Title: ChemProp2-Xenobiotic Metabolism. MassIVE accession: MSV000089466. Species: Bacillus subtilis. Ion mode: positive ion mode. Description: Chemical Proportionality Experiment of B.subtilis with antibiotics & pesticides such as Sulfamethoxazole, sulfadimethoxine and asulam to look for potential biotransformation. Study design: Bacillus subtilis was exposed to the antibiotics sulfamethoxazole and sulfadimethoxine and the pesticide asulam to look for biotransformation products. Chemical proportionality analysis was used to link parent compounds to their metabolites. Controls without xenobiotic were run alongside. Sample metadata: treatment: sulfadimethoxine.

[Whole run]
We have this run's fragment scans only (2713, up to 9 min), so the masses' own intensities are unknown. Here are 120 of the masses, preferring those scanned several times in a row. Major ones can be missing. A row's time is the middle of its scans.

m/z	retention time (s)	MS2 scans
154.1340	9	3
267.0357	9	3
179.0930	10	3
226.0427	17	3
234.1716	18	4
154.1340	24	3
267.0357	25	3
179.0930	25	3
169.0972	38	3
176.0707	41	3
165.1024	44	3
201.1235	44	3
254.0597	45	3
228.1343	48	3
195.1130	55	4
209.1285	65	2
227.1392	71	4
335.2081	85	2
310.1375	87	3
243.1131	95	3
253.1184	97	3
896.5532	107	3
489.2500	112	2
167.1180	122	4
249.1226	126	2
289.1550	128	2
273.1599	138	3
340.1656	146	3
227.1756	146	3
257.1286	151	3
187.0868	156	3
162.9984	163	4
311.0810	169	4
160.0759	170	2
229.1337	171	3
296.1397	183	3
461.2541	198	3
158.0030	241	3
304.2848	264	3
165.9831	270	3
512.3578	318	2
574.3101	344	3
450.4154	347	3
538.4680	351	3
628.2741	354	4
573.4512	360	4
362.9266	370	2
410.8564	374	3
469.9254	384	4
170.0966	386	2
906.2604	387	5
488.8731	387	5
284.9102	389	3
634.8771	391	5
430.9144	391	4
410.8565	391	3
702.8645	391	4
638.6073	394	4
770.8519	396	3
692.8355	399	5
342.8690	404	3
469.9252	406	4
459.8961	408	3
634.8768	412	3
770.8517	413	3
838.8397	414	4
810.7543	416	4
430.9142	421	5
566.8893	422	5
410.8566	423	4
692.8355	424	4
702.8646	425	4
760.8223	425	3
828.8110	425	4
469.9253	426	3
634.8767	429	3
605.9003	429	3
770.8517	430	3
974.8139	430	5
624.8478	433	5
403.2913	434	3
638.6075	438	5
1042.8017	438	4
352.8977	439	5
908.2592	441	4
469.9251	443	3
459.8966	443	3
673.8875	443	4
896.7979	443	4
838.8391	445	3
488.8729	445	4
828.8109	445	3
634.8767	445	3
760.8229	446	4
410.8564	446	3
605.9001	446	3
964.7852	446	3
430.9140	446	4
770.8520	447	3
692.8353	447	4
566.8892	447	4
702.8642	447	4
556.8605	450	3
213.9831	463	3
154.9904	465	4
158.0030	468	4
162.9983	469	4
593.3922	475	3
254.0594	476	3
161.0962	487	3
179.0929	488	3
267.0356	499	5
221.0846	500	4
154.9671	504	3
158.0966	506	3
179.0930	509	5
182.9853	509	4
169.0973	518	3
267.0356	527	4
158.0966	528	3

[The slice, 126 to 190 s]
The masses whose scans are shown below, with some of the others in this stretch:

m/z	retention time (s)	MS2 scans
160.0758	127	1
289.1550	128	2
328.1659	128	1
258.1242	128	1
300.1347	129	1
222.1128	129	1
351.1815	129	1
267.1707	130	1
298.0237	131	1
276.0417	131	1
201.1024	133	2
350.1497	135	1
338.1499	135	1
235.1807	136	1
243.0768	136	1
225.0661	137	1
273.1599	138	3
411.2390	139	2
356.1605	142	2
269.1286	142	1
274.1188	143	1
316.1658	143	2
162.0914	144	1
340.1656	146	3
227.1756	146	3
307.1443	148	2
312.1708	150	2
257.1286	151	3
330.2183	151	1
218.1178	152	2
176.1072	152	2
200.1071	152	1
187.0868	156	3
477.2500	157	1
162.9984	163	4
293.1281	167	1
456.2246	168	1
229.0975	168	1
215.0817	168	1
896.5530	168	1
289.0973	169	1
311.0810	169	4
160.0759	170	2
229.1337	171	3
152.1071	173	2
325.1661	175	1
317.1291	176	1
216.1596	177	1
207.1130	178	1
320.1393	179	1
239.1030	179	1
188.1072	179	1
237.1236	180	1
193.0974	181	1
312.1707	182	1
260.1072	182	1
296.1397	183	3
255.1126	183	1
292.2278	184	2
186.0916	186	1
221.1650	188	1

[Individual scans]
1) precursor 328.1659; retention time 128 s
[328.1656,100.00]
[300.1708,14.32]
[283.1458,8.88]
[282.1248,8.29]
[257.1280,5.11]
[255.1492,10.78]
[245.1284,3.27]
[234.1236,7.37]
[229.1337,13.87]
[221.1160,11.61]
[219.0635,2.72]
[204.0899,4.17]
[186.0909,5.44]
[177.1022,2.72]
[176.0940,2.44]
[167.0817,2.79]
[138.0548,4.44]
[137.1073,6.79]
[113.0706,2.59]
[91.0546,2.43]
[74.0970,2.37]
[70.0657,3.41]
Likely formula C18H21N3O3 ([M+H]+, ion C18H22N3O3+). This scan alone may not settle the call. (p = 0.75)

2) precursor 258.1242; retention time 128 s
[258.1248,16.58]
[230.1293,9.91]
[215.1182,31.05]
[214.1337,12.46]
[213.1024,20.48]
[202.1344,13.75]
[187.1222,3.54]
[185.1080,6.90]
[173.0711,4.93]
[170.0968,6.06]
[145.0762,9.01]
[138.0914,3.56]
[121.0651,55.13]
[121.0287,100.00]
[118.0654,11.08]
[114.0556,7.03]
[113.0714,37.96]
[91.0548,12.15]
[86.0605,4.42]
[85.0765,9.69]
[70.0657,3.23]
Ion formula probably C14H16N3O2+. This ion alone may not settle the call. (p = 0.58)

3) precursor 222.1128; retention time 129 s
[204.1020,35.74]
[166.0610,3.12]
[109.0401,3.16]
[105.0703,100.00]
Likely O=C(O)CCC(=O)NCCc1ccccc1 (C12H15NO3, [M+H]+). (p = 0.75).
Possible structures for C12H15NO3 [M+H]+ (probability):
- O=C(O)CCC(=O)NCCc1ccccc1: 0.75
- not listed: 0.25

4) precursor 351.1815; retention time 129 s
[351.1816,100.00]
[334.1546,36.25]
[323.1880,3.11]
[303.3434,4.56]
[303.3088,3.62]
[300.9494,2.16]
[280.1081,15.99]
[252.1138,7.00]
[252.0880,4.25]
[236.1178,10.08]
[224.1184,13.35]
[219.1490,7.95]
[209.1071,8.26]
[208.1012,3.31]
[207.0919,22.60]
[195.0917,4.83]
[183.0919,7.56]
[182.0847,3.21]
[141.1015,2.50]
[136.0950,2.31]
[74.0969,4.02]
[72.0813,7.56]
Ion formula probably C20H23N4O2+. (p = 0.51)

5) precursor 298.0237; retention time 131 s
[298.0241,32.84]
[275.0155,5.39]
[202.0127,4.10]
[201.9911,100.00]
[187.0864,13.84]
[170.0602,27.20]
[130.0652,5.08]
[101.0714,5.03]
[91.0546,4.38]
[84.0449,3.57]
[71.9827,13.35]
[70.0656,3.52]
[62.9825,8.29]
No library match. No confident formula.

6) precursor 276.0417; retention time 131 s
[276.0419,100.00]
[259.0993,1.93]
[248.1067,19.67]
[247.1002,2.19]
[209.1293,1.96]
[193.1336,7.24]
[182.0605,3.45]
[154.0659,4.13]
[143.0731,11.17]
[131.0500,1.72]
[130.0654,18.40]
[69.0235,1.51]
Composition C10H11N3NaO3S+; not identified further. This ion alone may not settle the call.

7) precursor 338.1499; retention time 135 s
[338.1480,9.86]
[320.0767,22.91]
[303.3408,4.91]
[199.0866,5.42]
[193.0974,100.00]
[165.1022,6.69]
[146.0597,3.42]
Likely formula C19H19N3O3 ([M+H]+, ion C19H20N3O3+). (p = 0.90)

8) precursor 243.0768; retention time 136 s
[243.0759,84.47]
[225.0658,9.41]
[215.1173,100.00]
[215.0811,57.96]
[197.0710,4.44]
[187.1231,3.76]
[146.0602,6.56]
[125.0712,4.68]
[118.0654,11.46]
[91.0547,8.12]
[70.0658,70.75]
Ion formula probably C13H11N2O3+. May be an in-source fragment.

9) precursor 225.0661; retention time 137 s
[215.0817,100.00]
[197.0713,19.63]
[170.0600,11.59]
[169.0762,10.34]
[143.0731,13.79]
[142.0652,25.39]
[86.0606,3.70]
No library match. No confident formula. Losses from the precursor: CO to 197.0713. By mass alone: 142.0652 C10H8N+.

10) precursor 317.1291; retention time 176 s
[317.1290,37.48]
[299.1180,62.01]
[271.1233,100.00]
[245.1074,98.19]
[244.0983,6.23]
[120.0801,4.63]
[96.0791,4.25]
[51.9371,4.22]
Composition C20H17N2O2+; not identified further. (p = 0.99)

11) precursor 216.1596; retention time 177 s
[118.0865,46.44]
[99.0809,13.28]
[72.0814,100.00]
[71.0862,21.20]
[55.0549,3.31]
Likely formula C11H21NO3 ([M+H]+, ion C11H22NO3+). (p = 0.99)

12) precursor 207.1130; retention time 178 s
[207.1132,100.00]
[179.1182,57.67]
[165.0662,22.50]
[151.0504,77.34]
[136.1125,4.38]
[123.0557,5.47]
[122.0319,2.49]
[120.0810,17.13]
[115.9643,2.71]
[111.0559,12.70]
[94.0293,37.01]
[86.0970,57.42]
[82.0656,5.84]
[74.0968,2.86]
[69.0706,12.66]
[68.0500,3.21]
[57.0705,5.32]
Composition C11H15N2O2+; not identified further. (p = 0.99)

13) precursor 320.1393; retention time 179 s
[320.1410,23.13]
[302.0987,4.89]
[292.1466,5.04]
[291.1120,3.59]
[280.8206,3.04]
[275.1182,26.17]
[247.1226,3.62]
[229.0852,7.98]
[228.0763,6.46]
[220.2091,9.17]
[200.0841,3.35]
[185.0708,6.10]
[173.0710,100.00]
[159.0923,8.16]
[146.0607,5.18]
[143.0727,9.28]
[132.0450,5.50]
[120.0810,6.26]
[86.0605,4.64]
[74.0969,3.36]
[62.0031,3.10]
Composition C19H18N3O2+; not identified further. (p = 0.94)

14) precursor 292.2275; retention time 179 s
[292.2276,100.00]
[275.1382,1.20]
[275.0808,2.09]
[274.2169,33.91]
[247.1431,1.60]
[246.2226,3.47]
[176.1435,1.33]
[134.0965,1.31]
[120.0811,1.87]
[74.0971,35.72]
Composition C18H30NO2+; not identified further. (p = 0.99)

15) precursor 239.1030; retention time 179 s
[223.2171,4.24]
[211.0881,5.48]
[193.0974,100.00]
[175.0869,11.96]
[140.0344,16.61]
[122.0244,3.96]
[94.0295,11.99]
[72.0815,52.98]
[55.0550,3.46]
Likely formula C11H14N2O4 ([M+H]+, ion C11H15N2O4+). (p = 1.00). Likely class: Carboxylic acids and derivatives.
Possible structures for C11H14N2O4 [M+H]+ (probability):
- CC(C)C(NC(=O)c1cccc(=O)[nH]1)C(=O)O: 0.08
- CC(C)C(NC(=O)c1ccc[nH]c1=O)C(=O)O: 0.05
- not listed: 0.87

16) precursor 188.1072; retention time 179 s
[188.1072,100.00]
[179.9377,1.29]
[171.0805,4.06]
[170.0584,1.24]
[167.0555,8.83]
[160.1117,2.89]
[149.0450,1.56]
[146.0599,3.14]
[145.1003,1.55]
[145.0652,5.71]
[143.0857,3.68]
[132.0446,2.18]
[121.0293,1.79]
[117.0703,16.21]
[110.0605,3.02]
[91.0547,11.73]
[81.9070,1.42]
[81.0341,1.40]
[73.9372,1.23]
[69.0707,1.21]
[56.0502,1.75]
Composition C12H14NO+; not identified further. (p = 0.99)

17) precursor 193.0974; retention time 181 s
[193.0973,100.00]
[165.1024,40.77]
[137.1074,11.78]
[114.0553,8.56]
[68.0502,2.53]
Composition C10H13N2O2+; not identified further. (p = 0.99)

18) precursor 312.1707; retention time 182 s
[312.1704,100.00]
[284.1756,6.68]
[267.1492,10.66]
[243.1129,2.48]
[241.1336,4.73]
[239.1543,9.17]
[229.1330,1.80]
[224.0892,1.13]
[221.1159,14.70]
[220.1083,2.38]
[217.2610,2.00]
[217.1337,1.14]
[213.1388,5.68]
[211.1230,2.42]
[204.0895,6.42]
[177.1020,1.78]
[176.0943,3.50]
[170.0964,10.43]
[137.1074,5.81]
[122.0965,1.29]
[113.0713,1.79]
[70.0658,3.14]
Composition C18H22N3O2+; not identified further. (p = 0.98)

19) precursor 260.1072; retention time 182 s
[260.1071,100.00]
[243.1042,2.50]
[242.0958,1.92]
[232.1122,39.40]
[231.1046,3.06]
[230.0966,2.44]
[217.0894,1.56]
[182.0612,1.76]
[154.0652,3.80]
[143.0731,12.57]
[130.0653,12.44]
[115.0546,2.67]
Likely formula C18H13NO ([M+H]+, ion C18H14NO+). (p = 0.95)

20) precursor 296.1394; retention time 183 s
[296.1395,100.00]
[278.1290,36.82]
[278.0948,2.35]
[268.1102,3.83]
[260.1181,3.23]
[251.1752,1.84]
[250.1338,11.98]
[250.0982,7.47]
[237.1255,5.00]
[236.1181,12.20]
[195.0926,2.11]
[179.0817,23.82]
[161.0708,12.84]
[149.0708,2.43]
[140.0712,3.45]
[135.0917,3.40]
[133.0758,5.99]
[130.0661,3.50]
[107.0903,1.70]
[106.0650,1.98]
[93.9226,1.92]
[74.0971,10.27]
Likely formula C17H17N3O2 ([M+H]+, ion C17H18N3O2+). (p = 0.97)

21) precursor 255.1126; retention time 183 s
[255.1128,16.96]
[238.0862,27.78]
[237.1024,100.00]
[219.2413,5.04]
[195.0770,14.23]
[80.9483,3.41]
Composition C15H15N2O2+; not identified further. (p = 1.00).
Possible structures for C15H14N2O2 [M+H]+ (probability):
- 2-(3-aminopropyl)benzo[de]isoquinoline-1,3-dione, NCCCN1C(=O)c2cccc3cccc(c23)C1=O: 0.07
- 3-[2-(1H-indol-3-yl)-2-oxoethylidene]piperidin-2-one, O=C1NCCCC1=CC(=O)c1c[nH]c2ccccc12: 0.06
- not listed: 0.87

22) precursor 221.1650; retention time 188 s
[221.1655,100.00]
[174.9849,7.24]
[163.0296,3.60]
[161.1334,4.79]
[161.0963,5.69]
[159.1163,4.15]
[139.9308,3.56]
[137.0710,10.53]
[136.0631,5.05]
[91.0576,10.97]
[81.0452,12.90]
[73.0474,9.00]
Composition C13H21N2O+; not identified further. This ion alone may not settle the call. (p = 0.91)

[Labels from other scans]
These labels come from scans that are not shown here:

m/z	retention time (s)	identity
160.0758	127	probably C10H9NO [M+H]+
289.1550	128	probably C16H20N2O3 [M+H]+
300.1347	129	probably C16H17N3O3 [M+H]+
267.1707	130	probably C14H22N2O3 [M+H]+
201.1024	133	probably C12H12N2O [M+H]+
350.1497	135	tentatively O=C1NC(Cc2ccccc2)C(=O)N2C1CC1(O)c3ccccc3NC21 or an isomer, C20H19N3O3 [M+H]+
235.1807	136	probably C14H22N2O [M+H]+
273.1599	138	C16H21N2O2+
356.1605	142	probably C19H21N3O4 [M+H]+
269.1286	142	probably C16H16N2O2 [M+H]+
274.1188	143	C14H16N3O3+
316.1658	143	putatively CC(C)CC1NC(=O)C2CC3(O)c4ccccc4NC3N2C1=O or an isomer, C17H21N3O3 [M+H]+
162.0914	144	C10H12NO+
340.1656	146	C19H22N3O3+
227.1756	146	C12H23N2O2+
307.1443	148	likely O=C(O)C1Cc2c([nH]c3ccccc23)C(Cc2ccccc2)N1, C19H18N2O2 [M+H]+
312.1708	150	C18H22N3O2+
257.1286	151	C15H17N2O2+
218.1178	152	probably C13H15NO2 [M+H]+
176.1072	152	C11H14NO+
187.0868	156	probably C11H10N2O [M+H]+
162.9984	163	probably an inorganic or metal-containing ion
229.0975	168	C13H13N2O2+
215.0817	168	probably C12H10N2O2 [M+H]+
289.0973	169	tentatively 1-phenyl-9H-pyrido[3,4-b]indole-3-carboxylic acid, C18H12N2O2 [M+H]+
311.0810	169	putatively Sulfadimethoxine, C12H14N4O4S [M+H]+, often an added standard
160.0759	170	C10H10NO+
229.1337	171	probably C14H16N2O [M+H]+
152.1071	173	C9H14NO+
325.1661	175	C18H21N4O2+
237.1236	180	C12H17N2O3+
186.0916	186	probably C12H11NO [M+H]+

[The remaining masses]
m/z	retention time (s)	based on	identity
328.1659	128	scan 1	probably C18H21N3O3 [M+H]+
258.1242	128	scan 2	tentatively C14H16N3O2+
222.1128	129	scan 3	likely O=C(O)CCC(=O)NCCc1ccccc1, C12H15NO3 [M+H]+
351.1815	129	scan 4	tentatively C20H23N4O2+
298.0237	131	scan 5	not assigned
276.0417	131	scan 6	probably C10H11N3NaO3S+
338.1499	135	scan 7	probably C19H19N3O3 [M+H]+
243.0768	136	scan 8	tentatively C13H11N2O3+
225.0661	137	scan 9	not assigned
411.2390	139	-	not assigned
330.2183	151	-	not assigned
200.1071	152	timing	probably [M+H-H2O]+ of the molecule that gives 218.1178 (C13H15NO2)
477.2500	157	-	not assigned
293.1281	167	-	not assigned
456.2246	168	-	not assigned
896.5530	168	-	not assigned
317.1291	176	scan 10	C20H17N2O2+
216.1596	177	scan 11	probably C11H21NO3 [M+H]+
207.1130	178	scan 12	C11H15N2O2+
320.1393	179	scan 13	C19H18N3O2+
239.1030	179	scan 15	probably C11H14N2O4 [M+H]+
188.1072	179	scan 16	C12H14NO+
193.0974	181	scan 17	C10H13N2O2+
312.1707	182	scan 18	C18H22N3O2+
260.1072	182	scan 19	probably C18H13NO [M+H]+
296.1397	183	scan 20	probably C17H17N3O2 [M+H]+
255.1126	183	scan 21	C15H15N2O2+
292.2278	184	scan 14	C18H30NO2+
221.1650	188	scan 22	probably C13H21N2O+

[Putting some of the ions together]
- At 152 s, 2 masses probably come from one molecule, C13H15NO2: 218.1178 [M+H]+ and 200.1071 [M+H-H2O]+.